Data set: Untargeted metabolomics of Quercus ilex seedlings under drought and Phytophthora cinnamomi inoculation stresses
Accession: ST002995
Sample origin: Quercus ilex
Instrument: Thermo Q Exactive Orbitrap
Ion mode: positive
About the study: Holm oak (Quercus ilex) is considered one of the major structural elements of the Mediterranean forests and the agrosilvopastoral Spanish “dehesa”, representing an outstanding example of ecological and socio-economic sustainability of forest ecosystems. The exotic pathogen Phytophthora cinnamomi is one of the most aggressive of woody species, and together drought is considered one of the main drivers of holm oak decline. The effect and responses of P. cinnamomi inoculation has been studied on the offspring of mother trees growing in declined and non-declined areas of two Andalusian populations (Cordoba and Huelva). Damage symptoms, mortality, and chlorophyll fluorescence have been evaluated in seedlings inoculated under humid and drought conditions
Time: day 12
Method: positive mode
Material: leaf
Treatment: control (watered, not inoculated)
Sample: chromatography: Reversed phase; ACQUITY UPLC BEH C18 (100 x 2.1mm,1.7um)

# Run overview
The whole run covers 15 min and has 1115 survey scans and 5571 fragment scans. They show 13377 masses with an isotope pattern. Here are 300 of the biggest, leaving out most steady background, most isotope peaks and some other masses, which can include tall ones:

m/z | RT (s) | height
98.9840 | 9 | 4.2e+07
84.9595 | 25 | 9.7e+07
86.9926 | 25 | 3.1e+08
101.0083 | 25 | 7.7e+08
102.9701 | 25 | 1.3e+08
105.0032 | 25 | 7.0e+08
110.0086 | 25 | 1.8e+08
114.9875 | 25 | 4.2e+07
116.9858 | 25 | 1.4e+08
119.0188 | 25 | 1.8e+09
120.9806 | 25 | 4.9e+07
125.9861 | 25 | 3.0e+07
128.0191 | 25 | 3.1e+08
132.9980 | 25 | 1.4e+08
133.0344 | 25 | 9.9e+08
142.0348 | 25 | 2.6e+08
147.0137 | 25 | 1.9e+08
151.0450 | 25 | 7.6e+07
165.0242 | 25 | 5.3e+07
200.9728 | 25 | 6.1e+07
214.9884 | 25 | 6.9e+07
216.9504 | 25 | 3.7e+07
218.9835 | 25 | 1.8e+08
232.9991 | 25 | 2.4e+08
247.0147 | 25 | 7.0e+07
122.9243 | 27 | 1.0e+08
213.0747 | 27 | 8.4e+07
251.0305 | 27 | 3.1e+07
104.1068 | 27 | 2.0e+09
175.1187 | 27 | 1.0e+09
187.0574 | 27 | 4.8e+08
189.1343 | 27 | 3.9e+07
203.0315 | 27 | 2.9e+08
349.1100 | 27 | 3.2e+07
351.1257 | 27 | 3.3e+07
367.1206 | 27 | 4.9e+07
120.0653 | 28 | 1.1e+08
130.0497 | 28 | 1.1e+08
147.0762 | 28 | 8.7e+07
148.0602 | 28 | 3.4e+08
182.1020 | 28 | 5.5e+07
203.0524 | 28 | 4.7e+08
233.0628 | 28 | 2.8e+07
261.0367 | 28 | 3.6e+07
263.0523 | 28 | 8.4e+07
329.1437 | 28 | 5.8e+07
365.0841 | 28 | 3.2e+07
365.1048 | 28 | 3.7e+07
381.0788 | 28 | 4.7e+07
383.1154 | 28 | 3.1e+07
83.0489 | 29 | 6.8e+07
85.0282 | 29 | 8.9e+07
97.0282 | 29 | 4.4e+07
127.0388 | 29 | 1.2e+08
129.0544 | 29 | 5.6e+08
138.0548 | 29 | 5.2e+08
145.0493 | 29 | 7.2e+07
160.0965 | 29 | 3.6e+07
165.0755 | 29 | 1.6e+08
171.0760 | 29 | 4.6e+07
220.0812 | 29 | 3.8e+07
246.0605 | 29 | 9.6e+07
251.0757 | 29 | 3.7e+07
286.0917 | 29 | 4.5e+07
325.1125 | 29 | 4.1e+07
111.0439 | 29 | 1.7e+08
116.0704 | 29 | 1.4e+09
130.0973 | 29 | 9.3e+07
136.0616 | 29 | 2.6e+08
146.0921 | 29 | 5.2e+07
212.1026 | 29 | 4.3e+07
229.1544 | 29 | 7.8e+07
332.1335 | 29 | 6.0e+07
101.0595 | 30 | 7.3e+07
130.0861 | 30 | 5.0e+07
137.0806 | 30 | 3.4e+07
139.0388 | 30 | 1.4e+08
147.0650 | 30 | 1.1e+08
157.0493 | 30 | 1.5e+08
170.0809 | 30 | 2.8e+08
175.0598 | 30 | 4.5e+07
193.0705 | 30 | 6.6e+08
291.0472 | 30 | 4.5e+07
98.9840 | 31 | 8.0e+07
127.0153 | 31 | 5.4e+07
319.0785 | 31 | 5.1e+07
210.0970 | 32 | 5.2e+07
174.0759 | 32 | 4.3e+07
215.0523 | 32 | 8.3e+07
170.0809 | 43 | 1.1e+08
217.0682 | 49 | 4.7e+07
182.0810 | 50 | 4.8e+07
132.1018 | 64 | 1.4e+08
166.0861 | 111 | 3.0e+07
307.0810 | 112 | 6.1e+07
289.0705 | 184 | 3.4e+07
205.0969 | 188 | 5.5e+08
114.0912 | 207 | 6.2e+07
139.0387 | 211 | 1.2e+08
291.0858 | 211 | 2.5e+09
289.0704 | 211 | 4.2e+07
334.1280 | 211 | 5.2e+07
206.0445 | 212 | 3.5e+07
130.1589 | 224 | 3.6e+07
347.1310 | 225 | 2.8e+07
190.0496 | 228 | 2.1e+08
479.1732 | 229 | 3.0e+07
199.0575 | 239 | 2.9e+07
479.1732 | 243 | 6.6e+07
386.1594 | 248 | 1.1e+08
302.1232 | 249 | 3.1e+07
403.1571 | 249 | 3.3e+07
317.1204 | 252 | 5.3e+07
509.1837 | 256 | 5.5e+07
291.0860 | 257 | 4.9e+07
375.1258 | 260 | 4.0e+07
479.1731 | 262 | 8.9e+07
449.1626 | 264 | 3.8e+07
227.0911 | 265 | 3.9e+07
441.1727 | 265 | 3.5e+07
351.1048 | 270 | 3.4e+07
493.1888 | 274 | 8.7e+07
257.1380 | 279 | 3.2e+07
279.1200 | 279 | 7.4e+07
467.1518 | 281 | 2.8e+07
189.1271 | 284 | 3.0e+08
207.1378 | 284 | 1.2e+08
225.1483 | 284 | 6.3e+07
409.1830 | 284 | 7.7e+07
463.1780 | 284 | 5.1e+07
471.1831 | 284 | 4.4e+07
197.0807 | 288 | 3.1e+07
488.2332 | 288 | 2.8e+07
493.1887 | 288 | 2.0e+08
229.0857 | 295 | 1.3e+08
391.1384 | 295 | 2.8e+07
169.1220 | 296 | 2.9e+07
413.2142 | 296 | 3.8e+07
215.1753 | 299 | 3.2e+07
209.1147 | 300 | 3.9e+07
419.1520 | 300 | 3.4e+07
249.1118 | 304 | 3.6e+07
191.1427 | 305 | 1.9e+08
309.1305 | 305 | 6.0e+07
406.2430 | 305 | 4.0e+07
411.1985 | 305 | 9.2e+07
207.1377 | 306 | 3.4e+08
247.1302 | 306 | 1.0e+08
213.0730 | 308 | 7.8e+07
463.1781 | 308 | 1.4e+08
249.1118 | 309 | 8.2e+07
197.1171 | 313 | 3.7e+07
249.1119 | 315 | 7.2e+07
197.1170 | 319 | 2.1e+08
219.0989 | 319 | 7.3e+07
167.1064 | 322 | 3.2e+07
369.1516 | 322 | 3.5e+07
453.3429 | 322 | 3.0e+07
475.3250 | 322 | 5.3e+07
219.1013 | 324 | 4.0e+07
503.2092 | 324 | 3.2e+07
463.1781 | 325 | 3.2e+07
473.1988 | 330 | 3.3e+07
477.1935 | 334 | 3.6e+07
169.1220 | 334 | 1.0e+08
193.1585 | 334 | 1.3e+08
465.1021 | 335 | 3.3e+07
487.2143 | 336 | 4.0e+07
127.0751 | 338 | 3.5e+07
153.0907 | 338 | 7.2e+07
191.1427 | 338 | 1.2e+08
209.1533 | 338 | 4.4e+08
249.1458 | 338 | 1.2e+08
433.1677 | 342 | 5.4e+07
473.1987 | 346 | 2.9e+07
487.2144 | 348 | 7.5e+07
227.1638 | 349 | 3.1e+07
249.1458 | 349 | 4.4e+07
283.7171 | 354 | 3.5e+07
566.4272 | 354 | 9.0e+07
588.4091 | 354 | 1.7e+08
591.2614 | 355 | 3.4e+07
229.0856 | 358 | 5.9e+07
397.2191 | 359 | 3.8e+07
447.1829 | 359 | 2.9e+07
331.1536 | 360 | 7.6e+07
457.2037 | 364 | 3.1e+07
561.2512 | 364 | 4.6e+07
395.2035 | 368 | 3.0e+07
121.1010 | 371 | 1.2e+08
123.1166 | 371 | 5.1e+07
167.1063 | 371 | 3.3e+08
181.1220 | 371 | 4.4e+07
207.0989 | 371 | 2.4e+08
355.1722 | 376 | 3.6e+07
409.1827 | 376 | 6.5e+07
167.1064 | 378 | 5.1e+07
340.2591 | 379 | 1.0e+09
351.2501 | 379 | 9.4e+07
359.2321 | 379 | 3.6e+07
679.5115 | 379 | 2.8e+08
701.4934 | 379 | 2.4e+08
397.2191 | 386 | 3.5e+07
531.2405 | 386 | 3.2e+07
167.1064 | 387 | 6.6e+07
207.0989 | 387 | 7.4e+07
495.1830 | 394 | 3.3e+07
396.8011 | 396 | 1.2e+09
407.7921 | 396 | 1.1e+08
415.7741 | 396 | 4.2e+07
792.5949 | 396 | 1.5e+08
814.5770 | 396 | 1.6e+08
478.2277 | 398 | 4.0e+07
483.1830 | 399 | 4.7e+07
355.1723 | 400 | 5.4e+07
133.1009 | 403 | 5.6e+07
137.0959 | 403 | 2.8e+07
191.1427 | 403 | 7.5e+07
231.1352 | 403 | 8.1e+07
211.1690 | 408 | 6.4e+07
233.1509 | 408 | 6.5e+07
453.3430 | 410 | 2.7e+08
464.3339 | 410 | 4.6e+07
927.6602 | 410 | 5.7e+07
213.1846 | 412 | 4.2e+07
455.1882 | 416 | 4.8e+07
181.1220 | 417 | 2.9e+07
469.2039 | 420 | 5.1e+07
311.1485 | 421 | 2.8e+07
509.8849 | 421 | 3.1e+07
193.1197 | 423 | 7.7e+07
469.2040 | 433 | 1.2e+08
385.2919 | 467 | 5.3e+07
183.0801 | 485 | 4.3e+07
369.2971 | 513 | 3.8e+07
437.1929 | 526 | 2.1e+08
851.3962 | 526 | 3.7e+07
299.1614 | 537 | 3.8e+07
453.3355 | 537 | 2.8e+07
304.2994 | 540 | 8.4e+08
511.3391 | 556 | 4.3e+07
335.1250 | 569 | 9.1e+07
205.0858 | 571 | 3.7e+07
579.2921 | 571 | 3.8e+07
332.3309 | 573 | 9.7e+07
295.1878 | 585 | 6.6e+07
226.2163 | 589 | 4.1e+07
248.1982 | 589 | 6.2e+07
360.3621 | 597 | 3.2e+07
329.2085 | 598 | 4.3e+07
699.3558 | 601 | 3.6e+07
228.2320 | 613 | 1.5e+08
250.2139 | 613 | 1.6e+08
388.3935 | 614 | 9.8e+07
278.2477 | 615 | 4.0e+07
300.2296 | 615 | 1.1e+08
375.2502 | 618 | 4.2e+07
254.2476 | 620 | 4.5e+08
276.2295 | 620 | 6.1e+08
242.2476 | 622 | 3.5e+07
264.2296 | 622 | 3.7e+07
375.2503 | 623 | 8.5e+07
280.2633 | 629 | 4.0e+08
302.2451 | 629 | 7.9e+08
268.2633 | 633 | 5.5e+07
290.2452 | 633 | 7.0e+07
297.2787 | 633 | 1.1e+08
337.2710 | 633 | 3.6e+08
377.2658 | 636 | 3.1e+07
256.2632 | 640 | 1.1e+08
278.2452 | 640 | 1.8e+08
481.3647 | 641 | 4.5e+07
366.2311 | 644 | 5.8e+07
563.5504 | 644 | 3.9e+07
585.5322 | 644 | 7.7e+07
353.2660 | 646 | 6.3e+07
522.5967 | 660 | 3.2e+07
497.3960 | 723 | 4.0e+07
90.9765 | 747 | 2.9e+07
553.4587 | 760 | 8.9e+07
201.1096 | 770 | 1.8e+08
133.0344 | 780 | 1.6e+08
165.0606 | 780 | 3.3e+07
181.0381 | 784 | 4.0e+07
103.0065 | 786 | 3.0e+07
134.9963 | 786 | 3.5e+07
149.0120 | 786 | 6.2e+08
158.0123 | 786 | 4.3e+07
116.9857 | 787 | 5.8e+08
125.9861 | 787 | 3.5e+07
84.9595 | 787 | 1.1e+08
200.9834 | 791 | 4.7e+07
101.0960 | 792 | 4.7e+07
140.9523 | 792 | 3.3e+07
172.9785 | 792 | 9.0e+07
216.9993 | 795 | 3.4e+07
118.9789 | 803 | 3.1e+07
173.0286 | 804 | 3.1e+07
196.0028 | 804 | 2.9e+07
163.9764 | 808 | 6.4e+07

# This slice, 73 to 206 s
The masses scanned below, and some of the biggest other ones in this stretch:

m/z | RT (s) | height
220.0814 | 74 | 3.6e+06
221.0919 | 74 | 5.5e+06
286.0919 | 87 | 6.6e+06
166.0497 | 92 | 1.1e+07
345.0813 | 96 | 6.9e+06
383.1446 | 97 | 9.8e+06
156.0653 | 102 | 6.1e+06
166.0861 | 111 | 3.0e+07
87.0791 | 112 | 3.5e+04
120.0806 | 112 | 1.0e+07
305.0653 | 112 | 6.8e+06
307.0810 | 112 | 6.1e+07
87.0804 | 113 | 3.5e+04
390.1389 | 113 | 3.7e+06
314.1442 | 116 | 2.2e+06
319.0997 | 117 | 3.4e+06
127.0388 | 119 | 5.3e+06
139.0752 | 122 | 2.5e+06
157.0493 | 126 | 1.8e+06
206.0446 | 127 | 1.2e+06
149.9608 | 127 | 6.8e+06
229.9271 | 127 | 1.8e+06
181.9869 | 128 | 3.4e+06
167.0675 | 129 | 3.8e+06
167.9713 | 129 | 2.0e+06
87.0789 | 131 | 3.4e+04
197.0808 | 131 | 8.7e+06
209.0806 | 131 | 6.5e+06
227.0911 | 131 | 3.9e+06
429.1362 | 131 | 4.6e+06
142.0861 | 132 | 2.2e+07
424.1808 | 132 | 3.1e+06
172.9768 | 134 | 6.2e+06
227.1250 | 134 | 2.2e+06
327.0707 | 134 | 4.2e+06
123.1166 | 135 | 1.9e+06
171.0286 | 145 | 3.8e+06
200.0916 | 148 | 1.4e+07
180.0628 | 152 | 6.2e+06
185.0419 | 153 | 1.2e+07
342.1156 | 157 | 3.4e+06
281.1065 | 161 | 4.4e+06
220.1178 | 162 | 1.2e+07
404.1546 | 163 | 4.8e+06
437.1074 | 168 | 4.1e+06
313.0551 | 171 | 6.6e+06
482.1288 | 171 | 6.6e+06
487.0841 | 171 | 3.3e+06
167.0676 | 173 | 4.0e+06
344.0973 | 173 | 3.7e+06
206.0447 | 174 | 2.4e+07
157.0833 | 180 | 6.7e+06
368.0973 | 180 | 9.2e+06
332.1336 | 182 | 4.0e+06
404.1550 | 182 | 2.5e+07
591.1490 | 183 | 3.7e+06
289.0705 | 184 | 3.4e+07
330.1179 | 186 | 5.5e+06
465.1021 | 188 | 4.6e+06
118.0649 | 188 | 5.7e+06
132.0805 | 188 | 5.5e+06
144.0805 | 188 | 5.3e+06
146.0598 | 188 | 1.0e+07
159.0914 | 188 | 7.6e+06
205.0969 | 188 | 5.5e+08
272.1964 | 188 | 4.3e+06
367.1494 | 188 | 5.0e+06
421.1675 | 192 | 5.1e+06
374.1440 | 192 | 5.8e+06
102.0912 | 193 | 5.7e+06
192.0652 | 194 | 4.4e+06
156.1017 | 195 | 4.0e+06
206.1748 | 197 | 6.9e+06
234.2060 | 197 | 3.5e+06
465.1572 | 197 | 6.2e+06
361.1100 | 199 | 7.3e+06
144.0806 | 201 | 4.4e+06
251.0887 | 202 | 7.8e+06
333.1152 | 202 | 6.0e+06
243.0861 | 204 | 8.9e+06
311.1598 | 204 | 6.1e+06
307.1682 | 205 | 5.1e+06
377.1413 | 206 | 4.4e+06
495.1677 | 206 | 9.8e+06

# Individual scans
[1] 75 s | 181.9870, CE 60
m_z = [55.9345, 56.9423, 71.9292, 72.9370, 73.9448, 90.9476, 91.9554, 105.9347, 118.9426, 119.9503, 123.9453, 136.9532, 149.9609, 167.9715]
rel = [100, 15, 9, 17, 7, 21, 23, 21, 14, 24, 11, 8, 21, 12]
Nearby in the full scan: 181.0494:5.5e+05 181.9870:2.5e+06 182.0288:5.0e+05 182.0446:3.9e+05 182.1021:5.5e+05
Likely inorganic or metal-containing ion.

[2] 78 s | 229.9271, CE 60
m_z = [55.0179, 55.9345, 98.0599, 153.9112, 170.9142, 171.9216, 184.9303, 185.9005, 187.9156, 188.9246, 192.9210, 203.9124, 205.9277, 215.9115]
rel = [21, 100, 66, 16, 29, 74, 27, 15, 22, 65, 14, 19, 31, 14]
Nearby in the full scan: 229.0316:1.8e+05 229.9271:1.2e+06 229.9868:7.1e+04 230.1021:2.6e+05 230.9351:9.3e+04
Likely inorganic or metal-containing ion.

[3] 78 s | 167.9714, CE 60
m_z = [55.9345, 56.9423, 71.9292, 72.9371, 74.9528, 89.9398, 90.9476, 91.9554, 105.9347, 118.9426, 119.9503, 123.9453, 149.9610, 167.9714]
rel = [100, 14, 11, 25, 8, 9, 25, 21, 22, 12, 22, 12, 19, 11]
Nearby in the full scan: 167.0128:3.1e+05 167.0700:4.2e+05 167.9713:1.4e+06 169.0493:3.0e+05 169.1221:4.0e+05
Likely inorganic or metal-containing ion.

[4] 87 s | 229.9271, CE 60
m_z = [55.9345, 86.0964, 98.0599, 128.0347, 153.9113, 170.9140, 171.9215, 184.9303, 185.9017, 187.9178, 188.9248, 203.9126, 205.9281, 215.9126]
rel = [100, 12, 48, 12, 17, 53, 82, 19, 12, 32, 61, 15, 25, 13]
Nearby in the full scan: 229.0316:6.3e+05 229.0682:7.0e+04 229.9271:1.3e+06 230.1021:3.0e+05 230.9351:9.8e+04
Likely inorganic or metal-containing ion.

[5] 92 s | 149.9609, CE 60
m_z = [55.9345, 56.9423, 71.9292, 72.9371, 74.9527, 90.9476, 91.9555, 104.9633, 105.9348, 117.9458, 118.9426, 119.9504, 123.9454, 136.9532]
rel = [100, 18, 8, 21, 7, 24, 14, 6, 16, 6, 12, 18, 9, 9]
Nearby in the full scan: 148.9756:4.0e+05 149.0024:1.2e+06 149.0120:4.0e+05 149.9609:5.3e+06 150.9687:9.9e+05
Likely inorganic or metal-containing ion.

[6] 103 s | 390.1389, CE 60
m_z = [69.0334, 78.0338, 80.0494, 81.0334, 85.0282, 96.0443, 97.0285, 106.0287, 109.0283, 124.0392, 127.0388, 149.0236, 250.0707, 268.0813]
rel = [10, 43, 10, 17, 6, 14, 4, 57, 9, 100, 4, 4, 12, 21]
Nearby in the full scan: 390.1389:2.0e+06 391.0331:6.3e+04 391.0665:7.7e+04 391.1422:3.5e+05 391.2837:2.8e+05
Composition C16H24NO10+; not identified further.
Peak formulas, by exact mass: 268.0813 C12H14NO6+; 124.0392 C6H6NO2+; 109.0283 C6H5O2+; 106.0287 C6H4NO+; 96.0443 C5H6NO+; 85.0282 C4H5O2+; 81.0334 C5H5O+; 80.0494 C5H6N+; 78.0338 C5H4N+; 69.0334 C4H5O+

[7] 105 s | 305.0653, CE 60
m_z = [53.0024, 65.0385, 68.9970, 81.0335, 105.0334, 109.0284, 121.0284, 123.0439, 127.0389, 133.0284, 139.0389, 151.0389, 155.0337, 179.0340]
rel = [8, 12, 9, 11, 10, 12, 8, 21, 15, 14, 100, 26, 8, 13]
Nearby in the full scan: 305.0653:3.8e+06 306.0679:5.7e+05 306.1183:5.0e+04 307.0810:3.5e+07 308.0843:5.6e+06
C15H13O7+; most likely C15H12O7 as [M+H]+. No structure assigned.
Peak formulas, by exact mass: 179.0340 C9H7O4+; 155.0337 C7H7O4+; 151.0389 C8H7O3+; 139.0389 C7H7O3+; 133.0284 C8H5O2+; 127.0389 C6H7O3+; 123.0439 C7H7O2+; 121.0284 C7H5O2+; 109.0284 C6H5O2+; 105.0334 C7H5O+; 81.0335 C5H5O+; 68.9970 C3HO2+; 65.0385 C5H5+; 53.0024 C3HO+

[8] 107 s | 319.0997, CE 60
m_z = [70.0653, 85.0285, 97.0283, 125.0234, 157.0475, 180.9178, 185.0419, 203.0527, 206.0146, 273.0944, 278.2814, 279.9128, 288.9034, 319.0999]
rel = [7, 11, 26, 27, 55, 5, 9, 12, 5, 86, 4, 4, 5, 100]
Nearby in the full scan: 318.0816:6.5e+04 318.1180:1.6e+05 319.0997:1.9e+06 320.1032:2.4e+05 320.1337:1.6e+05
C11H20NaO9+; most likely C11H20O9 as [M+Na]+. No structure assigned.
Peak formulas, by exact mass: 319.0999 C11H20NaO9+ (precursor); 273.0944 C10H18NaO7+; 203.0527 C6H12NaO6+; 185.0419 C6H10NaO5+; 157.0475 C5H10NaO4+; 125.0234 C6H5O3+; 97.0283 C5H5O2+; 85.0285 C4H5O2+

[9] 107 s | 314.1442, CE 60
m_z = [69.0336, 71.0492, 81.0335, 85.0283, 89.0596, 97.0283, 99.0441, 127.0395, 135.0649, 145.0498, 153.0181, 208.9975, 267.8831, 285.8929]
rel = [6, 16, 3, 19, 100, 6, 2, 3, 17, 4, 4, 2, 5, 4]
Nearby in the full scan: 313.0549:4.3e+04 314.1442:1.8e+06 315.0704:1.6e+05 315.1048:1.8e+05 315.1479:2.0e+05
Appears at about the same time as scan 8, and together they fit one molecule, C11H20O9, as [M+Na]+ there and [M+NH4]+ here. So this ion is probably C11H24NO9+.
Peak formulas, by exact mass: 153.0181 C7H5O4+; 145.0498 C6H9O4+; 135.0649 C5H11O4+; 97.0283 C5H5O2+; 89.0596 C4H9O2+; 85.0283 C4H5O2+; 71.0492 C4H7O+; 69.0336 C4H5O+

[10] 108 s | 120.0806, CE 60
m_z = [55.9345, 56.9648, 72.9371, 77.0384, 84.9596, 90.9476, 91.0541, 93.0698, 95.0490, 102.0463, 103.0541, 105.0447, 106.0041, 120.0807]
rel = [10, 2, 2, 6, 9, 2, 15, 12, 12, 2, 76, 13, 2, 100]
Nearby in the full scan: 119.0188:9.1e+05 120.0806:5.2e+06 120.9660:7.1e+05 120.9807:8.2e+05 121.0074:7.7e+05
Composition C8H10N+; not identified further. Possibly formed in the source.
Peak formulas, by exact mass: 120.0807 C8H10N+ (precursor); 103.0541 C8H7+; 93.0698 C7H9+; 91.0541 C7H7+; 77.0384 C6H5+

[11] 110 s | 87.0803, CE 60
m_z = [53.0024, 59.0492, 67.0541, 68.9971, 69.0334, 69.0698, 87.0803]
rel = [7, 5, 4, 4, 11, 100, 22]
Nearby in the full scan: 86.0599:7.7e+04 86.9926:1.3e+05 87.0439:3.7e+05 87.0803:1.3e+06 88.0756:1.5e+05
C5H11O+; most likely C5H10O as [M+H]+. No structure assigned.
Peak formulas, by exact mass: 87.0803 C5H11O+ (precursor); 69.0698 C5H9+; 59.0492 C3H7O+
Candidates for C5H10O [M+H]+, with the chance of each: Cyclopentanol, OC1CCCC1 (25%); 2-Methyltetrahydrofuran, CC1CCCO1 (5%); Isoprenol, C=C(C)CCO (4%); Tetrahydropyran, C1CCOCC1 (3%); none of these (63%)

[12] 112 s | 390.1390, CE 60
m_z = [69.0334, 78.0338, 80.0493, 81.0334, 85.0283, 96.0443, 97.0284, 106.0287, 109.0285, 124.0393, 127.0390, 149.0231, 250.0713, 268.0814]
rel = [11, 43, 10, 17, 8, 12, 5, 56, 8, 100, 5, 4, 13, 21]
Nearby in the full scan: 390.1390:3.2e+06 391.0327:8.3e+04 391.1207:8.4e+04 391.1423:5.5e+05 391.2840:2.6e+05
Composition C16H24NO10+; not identified further.
Peak formulas, by exact mass: 268.0814 C12H14NO6+; 149.0231 C8H5O3+; 127.0390 C6H7O3+; 124.0393 C6H6NO2+; 109.0285 C6H5O2+; 106.0287 C6H4NO+; 97.0284 C5H5O2+; 96.0443 C5H6NO+; 85.0283 C4H5O2+; 81.0334 C5H5O+; 80.0493 C5H6N+; 78.0338 C5H4N+; 69.0334 C4H5O+

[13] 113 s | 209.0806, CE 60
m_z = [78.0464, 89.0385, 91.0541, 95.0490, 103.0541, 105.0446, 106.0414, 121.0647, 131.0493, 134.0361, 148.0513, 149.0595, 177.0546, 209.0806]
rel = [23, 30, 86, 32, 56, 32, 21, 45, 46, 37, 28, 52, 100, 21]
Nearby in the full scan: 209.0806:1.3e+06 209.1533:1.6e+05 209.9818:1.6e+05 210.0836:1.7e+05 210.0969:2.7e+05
Composition C11H13O4+; not identified further.
Peak formulas, by exact mass: 209.0806 C11H13O4+ (precursor); 177.0546 C10H9O3+; 149.0595 C9H9O2+; 148.0513 C9H8O2+•; 134.0361 C8H6O2+•; 131.0493 C9H7O+; 121.0647 C8H9O+; 106.0414 C7H6O+•; 103.0541 C8H7+; 95.0490 C6H7O+; 91.0541 C7H7+; 89.0385 C7H5+; 78.0464 C6H6+•

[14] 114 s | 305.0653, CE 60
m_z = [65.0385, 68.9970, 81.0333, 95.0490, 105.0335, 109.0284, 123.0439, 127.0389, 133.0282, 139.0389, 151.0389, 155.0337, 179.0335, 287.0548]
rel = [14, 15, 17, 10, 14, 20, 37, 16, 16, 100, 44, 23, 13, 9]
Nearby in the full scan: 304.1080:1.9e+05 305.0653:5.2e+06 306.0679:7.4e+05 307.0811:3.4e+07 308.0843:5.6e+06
C15H13O7+; most likely C15H12O7 as [M+H]+. No structure assigned.
Peak formulas, by exact mass: 287.0548 C15H11O6+; 179.0335 C9H7O4+; 155.0337 C7H7O4+; 151.0389 C8H7O3+; 139.0389 C7H7O3+; 133.0282 C8H5O2+; 127.0389 C6H7O3+; 123.0439 C7H7O2+; 109.0284 C6H5O2+; 105.0335 C7H5O+; 95.0490 C6H7O+; 81.0333 C5H5O+; 68.9970 C3HO2+; 65.0385 C5H5+

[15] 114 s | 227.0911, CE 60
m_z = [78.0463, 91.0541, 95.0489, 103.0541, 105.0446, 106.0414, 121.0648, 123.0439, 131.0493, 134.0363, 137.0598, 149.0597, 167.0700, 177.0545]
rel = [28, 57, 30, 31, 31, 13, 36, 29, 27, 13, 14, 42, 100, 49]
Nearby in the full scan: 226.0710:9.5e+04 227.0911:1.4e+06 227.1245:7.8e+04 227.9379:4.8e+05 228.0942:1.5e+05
C11H15O5+; most likely C11H14O5 as [M+H]+. No structure assigned.
Peak formulas, by exact mass: 177.0545 C10H9O3+; 167.0700 C9H11O3+; 149.0597 C9H9O2+; 137.0598 C8H9O2+; 134.0363 C8H6O2+•; 131.0493 C9H7O+; 123.0439 C7H7O2+; 121.0648 C8H9O+; 106.0414 C7H6O+•; 103.0541 C8H7+; 95.0489 C6H7O+; 91.0541 C7H7+; 78.0463 C6H6+•

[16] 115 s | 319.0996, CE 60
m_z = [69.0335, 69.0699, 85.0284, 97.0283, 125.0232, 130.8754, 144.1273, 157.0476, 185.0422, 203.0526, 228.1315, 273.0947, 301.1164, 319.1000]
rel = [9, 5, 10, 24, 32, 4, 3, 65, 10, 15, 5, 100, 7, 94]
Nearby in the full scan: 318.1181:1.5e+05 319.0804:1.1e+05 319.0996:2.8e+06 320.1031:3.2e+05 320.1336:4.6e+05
C11H20NaO9+; most likely C11H20O9 as [M+Na]+. No structure assigned.
Peak formulas, by exact mass: 319.1000 C11H20NaO9+ (precursor); 273.0947 C10H18NaO7+; 203.0526 C6H12NaO6+; 185.0422 C6H10NaO5+; 157.0476 C5H10NaO4+; 125.0232 C6H5O3+; 97.0283 C5H5O2+; 85.0284 C4H5O2+; 69.0699 C5H9+; 69.0335 C4H5O+

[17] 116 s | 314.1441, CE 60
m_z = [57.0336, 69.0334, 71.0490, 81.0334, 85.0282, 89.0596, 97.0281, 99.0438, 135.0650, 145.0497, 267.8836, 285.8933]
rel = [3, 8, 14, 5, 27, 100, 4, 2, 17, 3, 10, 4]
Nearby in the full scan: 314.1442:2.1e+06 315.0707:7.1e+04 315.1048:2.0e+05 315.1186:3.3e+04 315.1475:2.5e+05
Appears at about the same time as scan 8, and the two masses fit one molecule, C11H20O9, as [M+Na]+ there and [M+NH4]+ here. The ion is then C11H24NO9+.
Peak formulas, by exact mass: 135.0650 C5H11O4+; 97.0281 C5H5O2+; 89.0596 C4H9O2+; 85.0282 C4H5O2+; 81.0334 C5H5O+; 71.0490 C4H7O+; 69.0334 C4H5O+

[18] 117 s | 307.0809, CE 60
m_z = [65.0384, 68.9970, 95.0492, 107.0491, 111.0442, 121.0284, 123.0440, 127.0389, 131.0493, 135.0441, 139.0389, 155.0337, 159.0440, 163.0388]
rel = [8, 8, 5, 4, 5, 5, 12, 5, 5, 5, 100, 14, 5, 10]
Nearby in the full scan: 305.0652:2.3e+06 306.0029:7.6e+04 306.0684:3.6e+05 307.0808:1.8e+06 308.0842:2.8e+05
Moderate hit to Epigallocatechin, Oc1cc(O)c2c(c1)OC(c1cc(O)c(O)c(O)c1)C(O)C2; C15H14O7 as [M+H]+. The formula is firmer than the structure. Class: Flavonoids.
Peak formulas, by exact mass: 163.0388 C9H7O3+; 159.0440 C10H7O2+; 139.0389 C7H7O3+; 131.0493 C9H7O+; 127.0389 C6H7O3+; 111.0442 C6H7O2+; 107.0491 C7H7O+

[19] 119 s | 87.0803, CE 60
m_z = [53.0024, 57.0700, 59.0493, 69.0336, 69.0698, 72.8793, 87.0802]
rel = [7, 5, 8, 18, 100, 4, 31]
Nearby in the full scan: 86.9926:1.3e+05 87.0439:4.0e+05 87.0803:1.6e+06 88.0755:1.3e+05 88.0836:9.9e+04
C5H11O+; most likely C5H10O as [M+H]+. No structure assigned.
Peak formulas, by exact mass: 87.0802 C5H11O+ (precursor); 69.0698 C5H9+; 59.0493 C3H7O+; 57.0700 C4H9+
Candidates for C5H10O [M+H]+, with the chance of each: Cyclopentanol, OC1CCCC1 (25%); 2-Methyltetrahydrofuran, CC1CCCO1 (5%); Isoprenol, C=C(C)CCO (4%); Tetrahydropyran, C1CCOCC1 (3%); none of these (63%)

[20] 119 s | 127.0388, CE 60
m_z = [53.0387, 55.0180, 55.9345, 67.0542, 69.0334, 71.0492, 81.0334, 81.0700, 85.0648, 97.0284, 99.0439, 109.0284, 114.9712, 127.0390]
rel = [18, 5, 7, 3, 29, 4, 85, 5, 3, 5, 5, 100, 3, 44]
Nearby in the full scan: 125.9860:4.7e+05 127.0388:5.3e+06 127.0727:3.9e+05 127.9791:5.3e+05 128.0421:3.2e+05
Composition C6H7O3+; not identified further. Class: Organooxygen compounds. Possibly formed in the source.
Peak formulas, by exact mass: 127.0390 C6H7O3+ (precursor); 109.0284 C6H5O2+; 99.0439 C5H7O2+; 97.0284 C5H5O2+; 81.0334 C5H5O+; 69.0334 C4H5O+; 55.0180 C3H3O+; 53.0387 C4H5+

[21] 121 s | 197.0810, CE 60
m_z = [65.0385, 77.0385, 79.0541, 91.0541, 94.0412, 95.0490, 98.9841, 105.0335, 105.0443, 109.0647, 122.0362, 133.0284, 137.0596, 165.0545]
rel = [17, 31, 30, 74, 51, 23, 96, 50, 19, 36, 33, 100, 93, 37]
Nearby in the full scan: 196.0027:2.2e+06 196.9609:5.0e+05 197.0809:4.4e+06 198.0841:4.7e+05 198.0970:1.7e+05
Composition C10H13O4+; not identified further.
Peak formulas, by exact mass: 165.0545 C9H9O3+; 137.0596 C8H9O2+; 133.0284 C8H5O2+; 122.0362 C7H6O2+•; 109.0647 C7H9O+; 105.0335 C7H5O+; 95.0490 C6H7O+; 94.0412 C6H6O+•; 91.0541 C7H7+; 79.0541 C6H7+; 77.0385 C6H5+; 65.0385 C5H5+
Candidates for C10H12O4 [M+H]+, with the chance of each: 4-[(E)-2-hydroxyethenyl]-2,6-dimethoxyphenol, COc1cc(C=CO)cc(OC)c1O (21%); COC=Cc1cc(O)c(O)c(OC)c1 (in silico) (3%); none of these (76%)

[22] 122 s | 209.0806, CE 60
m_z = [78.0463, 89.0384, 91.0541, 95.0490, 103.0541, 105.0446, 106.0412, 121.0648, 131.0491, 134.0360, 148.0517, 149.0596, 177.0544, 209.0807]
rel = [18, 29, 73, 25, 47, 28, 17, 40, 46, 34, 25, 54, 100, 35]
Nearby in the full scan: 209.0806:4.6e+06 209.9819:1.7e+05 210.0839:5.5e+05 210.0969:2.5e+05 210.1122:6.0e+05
Level 3: C11H12O4 | [M+H]+ | Sinapaldehyde or isomer | c1c(C=CC=O)cc(OC)c(O)c1OC.
Peak formulas, by exact mass: 209.0807 C11H13O4+ (precursor); 177.0544 C10H9O3+; 149.0596 C9H9O2+; 148.0517 C9H8O2+•; 134.0360 C8H6O2+•; 131.0491 C9H7O+; 121.0648 C8H9O+; 106.0412 C7H6O+•; 103.0541 C8H7+; 91.0541 C7H7+; 89.0384 C7H5+

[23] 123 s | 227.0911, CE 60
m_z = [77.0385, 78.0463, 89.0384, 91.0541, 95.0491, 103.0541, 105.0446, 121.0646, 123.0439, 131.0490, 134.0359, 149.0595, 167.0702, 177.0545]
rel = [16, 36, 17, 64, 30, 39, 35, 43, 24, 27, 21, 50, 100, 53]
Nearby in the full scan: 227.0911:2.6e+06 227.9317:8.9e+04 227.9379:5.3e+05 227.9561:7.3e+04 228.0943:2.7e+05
C11H15O5+; most likely C11H14O5 as [M+H]+. No structure assigned.
Peak formulas, by exact mass: 177.0545 C10H9O3+; 167.0702 C9H11O3+; 149.0595 C9H9O2+; 134.0359 C8H6O2+•; 131.0490 C9H7O+; 123.0439 C7H7O2+; 121.0646 C8H9O+; 103.0541 C8H7+; 95.0491 C6H7O+; 91.0541 C7H7+; 89.0384 C7H5+; 78.0463 C6H6+•; 77.0385 C6H5+

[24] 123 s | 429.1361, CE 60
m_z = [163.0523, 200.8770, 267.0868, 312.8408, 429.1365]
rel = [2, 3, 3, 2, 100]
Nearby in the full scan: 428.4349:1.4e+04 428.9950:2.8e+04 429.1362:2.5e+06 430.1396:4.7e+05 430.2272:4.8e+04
C17H26NaO11+; most likely C17H26O11 as [M+Na]+. No structure assigned. This ion alone may not settle the call.
Peak formulas, by exact mass: 429.1365 C17H26NaO11+ (precursor); 267.0868 C13H15O6+

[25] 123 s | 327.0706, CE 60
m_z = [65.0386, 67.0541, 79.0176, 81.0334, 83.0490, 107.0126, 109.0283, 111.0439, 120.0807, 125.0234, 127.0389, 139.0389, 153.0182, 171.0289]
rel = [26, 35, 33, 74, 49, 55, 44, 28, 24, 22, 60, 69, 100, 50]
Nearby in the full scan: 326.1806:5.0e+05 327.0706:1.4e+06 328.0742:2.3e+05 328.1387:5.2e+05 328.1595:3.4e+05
C14H15O9+ fits the precursor's mass; [M+H]+ of C14H14O9. Structure not assigned.
Peak formulas, by exact mass: 171.0289 C7H7O5+; 153.0182 C7H5O4+; 139.0389 C7H7O3+; 127.0389 C6H7O3+; 125.0234 C6H5O3+; 111.0439 C6H7O2+; 109.0283 C6H5O2+; 83.0490 C5H7O+; 81.0334 C5H5O+; 79.0176 C5H3O+; 67.0541 C5H7+; 65.0386 C5H5+

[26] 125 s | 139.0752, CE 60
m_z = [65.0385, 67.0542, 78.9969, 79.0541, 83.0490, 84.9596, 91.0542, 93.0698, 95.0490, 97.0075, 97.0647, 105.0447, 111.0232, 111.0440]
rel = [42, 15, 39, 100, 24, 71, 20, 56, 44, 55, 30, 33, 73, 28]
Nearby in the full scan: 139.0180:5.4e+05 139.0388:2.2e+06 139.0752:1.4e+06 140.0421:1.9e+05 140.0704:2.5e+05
Composition C8H11O2+; not identified further.
Peak formulas, by exact mass: 111.0440 C6H7O2+; 97.0647 C6H9O+; 95.0490 C6H7O+; 93.0698 C7H9+; 91.0542 C7H7+; 83.0490 C5H7O+; 79.0541 C6H7+; 67.0542 C5H7+; 65.0385 C5H5+

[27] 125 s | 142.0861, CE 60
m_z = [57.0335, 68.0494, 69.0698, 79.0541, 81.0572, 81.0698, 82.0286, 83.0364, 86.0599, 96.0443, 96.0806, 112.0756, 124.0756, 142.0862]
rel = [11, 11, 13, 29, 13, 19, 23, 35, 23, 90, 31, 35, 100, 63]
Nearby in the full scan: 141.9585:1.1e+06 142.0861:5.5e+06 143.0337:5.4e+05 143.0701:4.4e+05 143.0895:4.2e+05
C7H12NO2+; most likely C7H11NO2 as [M+H]+. No structure assigned.
Peak formulas, by exact mass: 142.0862 C7H12NO2+ (precursor); 124.0756 C7H10NO+; 112.0756 C6H10NO+; 96.0806 C6H10N+; 96.0443 C5H6NO+; 86.0599 C4H8NO+; 82.0286 C4H4NO+; 81.0698 C6H9+; 79.0541 C6H7+; 69.0698 C5H9+; 68.0494 C4H6N+; 57.0335 C3H5O+
Candidates for C7H11NO2 [M+H]+, with the chance of each: CC(CO)C1C=CC(=O)N1 (in silico) (7%); 2-(1,3-oxazol-5-yl)butan-1-ol, CCC(CO)c1cnco1 (5%); 3-(3-hydroxypropylidene)pyrrolidin-2-one, O=C1NCCC1=CCCO (3%); none of these (85%)

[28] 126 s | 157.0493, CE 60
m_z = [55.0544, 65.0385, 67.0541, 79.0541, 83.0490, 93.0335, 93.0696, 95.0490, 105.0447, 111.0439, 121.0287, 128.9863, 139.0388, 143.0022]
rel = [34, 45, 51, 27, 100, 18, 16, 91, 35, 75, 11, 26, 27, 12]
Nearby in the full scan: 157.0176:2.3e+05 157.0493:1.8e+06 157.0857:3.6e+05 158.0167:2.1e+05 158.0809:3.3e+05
Composition C7H9O4+; not identified further. Possibly formed in the source.
Peak formulas, by exact mass: 139.0388 C7H7O3+; 121.0287 C7H5O2+; 111.0439 C6H7O2+; 95.0490 C6H7O+; 93.0335 C6H5O+; 83.0490 C5H7O+; 79.0541 C6H7+; 67.0541 C5H7+; 65.0385 C5H5+; 55.0544 C4H7+

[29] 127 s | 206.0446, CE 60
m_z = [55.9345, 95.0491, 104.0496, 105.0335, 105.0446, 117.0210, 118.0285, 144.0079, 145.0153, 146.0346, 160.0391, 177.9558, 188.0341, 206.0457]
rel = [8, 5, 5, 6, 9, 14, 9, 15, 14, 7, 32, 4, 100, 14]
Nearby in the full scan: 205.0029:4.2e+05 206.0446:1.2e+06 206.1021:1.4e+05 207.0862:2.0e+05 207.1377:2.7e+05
C10H8NO4+; most likely C10H7NO4 as [M+H]+. No structure assigned.
Peak formulas, by exact mass: 206.0457 C10H8NO4+ (precursor); 188.0341 C10H6NO3+; 160.0391 C9H6NO2+; 118.0285 C7H4NO+; 105.0335 C7H5O+; 104.0496 C7H6N+

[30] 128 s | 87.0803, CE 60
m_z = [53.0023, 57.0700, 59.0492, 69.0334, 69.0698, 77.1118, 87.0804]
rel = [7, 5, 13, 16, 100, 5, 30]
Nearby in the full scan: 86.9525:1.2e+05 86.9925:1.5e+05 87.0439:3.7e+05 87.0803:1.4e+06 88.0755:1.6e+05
C5H11O+; most likely C5H10O as [M+H]+. No structure assigned.
Peak formulas, by exact mass: 87.0804 C5H11O+ (precursor); 69.0698 C5H9+; 59.0492 C3H7O+; 57.0700 C4H9+
Candidates for C5H10O [M+H]+, with the chance of each: Cyclopentanol, OC1CCCC1 (25%); 2-Methyltetrahydrofuran, CC1CCCO1 (5%); Isoprenol, C=C(C)CCO (4%); Tetrahydropyran, C1CCOCC1 (3%); none of these (63%)

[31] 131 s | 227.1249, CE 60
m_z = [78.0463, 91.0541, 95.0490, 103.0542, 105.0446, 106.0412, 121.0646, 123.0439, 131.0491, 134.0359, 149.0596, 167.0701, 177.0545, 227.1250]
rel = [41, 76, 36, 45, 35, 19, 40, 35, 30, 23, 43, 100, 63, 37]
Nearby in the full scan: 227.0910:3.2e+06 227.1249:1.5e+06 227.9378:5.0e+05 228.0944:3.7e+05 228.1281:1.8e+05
Low-mass fragments fit 167.0701 C9H11O3+, 105.0446 C6H5N2+. The spectrum may be mixed.

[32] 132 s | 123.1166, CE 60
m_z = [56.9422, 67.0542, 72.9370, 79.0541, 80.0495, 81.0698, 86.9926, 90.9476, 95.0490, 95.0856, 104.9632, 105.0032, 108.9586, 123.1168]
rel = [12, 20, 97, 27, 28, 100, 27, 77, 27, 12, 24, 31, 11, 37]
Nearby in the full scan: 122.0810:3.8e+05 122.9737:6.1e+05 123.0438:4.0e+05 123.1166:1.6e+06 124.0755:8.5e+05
Composition C9H15+; not identified further. Possibly formed in the source. Some main peaks are unassigned, so the spectrum may be mixed. The spectrum may be mixed.

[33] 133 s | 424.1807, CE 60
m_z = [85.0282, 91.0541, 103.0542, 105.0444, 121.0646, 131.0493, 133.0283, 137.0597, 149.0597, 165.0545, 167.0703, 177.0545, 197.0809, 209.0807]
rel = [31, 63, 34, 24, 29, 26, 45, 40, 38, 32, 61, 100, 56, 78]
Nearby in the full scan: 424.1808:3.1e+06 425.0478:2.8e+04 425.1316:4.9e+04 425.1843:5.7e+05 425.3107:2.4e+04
Appears at about the same time as scan 24, and together they fit one molecule, C17H26O11, as [M+Na]+ there and [M+NH4]+ here. Tentatively COc1cc(C(O)C(CO)OC2OC(CO)C(O)C(O)C2O)cc(OC)c1O or a related isomer (C17H26O11, [M+NH4]+).
Peak formulas, by exact mass: 209.0807 C11H13O4+; 197.0809 C10H13O4+; 177.0545 C10H9O3+; 167.0703 C9H11O3+; 165.0545 C9H9O3+; 149.0597 C9H9O2+; 137.0597 C8H9O2+; 133.0283 C8H5O2+; 131.0493 C9H7O+; 121.0646 C8H9O+; 103.0542 C8H7+; 91.0541 C7H7+; 85.0282 C4H5O2+

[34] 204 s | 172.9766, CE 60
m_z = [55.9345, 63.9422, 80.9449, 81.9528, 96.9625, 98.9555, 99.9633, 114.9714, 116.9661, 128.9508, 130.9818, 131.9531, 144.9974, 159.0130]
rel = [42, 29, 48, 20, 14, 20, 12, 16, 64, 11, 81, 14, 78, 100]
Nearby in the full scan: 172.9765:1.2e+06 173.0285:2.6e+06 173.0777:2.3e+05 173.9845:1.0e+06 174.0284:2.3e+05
Likely inorganic or metal-containing ion. The spectrum may be mixed.

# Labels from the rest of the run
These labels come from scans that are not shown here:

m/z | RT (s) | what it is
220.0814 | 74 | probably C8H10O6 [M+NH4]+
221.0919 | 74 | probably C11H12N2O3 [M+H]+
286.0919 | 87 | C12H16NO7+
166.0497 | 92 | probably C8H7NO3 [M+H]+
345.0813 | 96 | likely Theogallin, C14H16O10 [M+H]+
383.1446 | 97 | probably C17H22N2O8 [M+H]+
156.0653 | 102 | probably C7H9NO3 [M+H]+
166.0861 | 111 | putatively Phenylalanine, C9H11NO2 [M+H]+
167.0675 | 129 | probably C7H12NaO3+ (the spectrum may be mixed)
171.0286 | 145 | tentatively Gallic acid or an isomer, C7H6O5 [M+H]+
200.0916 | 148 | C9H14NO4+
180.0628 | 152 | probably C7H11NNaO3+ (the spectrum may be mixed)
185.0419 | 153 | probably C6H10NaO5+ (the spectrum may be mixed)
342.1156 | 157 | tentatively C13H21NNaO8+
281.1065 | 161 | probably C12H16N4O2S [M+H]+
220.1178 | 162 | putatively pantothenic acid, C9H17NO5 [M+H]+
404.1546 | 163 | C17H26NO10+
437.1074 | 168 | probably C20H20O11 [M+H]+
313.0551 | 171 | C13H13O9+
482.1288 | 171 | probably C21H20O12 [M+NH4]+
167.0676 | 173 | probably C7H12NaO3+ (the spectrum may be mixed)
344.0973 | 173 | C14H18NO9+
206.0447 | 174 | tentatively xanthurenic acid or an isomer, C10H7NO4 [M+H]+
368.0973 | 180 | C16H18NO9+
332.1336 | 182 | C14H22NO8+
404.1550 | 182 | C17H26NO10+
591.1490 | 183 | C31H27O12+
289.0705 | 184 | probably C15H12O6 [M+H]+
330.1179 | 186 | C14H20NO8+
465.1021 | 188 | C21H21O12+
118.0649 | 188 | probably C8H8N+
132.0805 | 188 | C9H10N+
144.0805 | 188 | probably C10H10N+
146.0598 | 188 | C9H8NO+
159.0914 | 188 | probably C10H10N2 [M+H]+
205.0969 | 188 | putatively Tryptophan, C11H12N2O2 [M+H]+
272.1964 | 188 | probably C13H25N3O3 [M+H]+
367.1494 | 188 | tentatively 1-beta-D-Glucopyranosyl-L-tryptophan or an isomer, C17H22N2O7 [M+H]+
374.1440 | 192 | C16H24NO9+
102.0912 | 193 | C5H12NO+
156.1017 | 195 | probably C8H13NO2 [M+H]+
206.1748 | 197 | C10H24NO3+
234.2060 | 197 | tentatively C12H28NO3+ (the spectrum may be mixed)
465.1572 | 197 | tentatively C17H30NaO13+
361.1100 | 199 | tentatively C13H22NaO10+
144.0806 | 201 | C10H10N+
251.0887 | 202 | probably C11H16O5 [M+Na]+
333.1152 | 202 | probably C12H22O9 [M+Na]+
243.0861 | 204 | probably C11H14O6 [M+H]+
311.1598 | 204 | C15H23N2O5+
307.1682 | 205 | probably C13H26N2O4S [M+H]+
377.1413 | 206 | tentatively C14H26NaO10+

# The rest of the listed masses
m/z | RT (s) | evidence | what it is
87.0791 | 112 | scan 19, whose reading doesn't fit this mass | unknown
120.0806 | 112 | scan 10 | C8H10N+
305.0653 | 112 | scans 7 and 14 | probably C15H12O7 [M+H]+
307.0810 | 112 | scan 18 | tentatively Epigallocatechin or an isomer, C15H14O7 [M+H]+
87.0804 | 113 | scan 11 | probably C5H10O [M+H]+
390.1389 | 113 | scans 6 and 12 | C16H24NO10+
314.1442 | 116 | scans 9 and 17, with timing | probably [M+NH4]+ of the molecule that gives 319.0997 (C11H20O9)
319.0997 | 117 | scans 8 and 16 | probably C11H20O9 [M+Na]+
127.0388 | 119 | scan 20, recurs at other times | C6H7O3+ (perhaps background, or a peak's tail)
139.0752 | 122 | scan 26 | C8H11O2+
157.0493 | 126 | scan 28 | C7H9O4+
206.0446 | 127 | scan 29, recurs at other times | probably C10H7NO4 [M+H]+ (perhaps background, or a peak's tail)
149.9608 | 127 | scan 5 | probably an inorganic or metal-containing ion
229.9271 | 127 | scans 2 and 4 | probably an inorganic or metal-containing ion
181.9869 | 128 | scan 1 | probably an inorganic or metal-containing ion
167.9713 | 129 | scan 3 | probably an inorganic or metal-containing ion
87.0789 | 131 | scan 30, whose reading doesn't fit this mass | unknown
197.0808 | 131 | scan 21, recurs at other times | C10H13O4+ (perhaps background, or a peak's tail)
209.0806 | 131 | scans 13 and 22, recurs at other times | tentatively Sinapaldehyde or an isomer, C11H12O4 [M+H]+ (perhaps background, or a peak's tail)
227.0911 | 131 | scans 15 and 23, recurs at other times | probably C11H14O5 [M+H]+ (perhaps background, or a peak's tail)
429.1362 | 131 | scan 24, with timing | probably [M+Na]+ of the molecule that gives 424.1808 (C17H26O11)
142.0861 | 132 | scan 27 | probably C7H11NO2 [M+H]+
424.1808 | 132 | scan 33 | tentatively COc1cc(C(O)C(CO)OC2OC(CO)C(O)C(O)C2O)cc(OC)c1O or an isomer, C17H26O11 [M+NH4]+
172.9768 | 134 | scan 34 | probably an inorganic or metal-containing ion
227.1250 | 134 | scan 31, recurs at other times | unknown (perhaps background, or a peak's tail)
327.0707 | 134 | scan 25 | probably C14H14O9 [M+H]+
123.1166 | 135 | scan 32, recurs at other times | probably C9H15+ (the spectrum may be mixed) (perhaps background, or a peak's tail)
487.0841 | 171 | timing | probably [M+Na]+ of the molecule that gives 482.1288 (C21H20O12)
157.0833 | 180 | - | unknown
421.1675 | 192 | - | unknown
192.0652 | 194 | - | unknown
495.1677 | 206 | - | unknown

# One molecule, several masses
- At 117 s, 2 masses probably come from one molecule, C11H20O9: 319.0997 [M+Na]+ and 314.1442 [M+NH4]+.
- At 132 s, 2 masses probably come from one molecule, tentatively COc1cc(C(O)C(CO)OC2OC(CO)C(O)C(O)C2O)cc(OC)c1O or an isomer (C17H26O11): 424.1808 [M+NH4]+ and 429.1362 [M+Na]+.
- At 171 s, 2 masses probably come from one molecule, C21H20O12: 482.1288 [M+NH4]+ and 487.0841 [M+Na]+.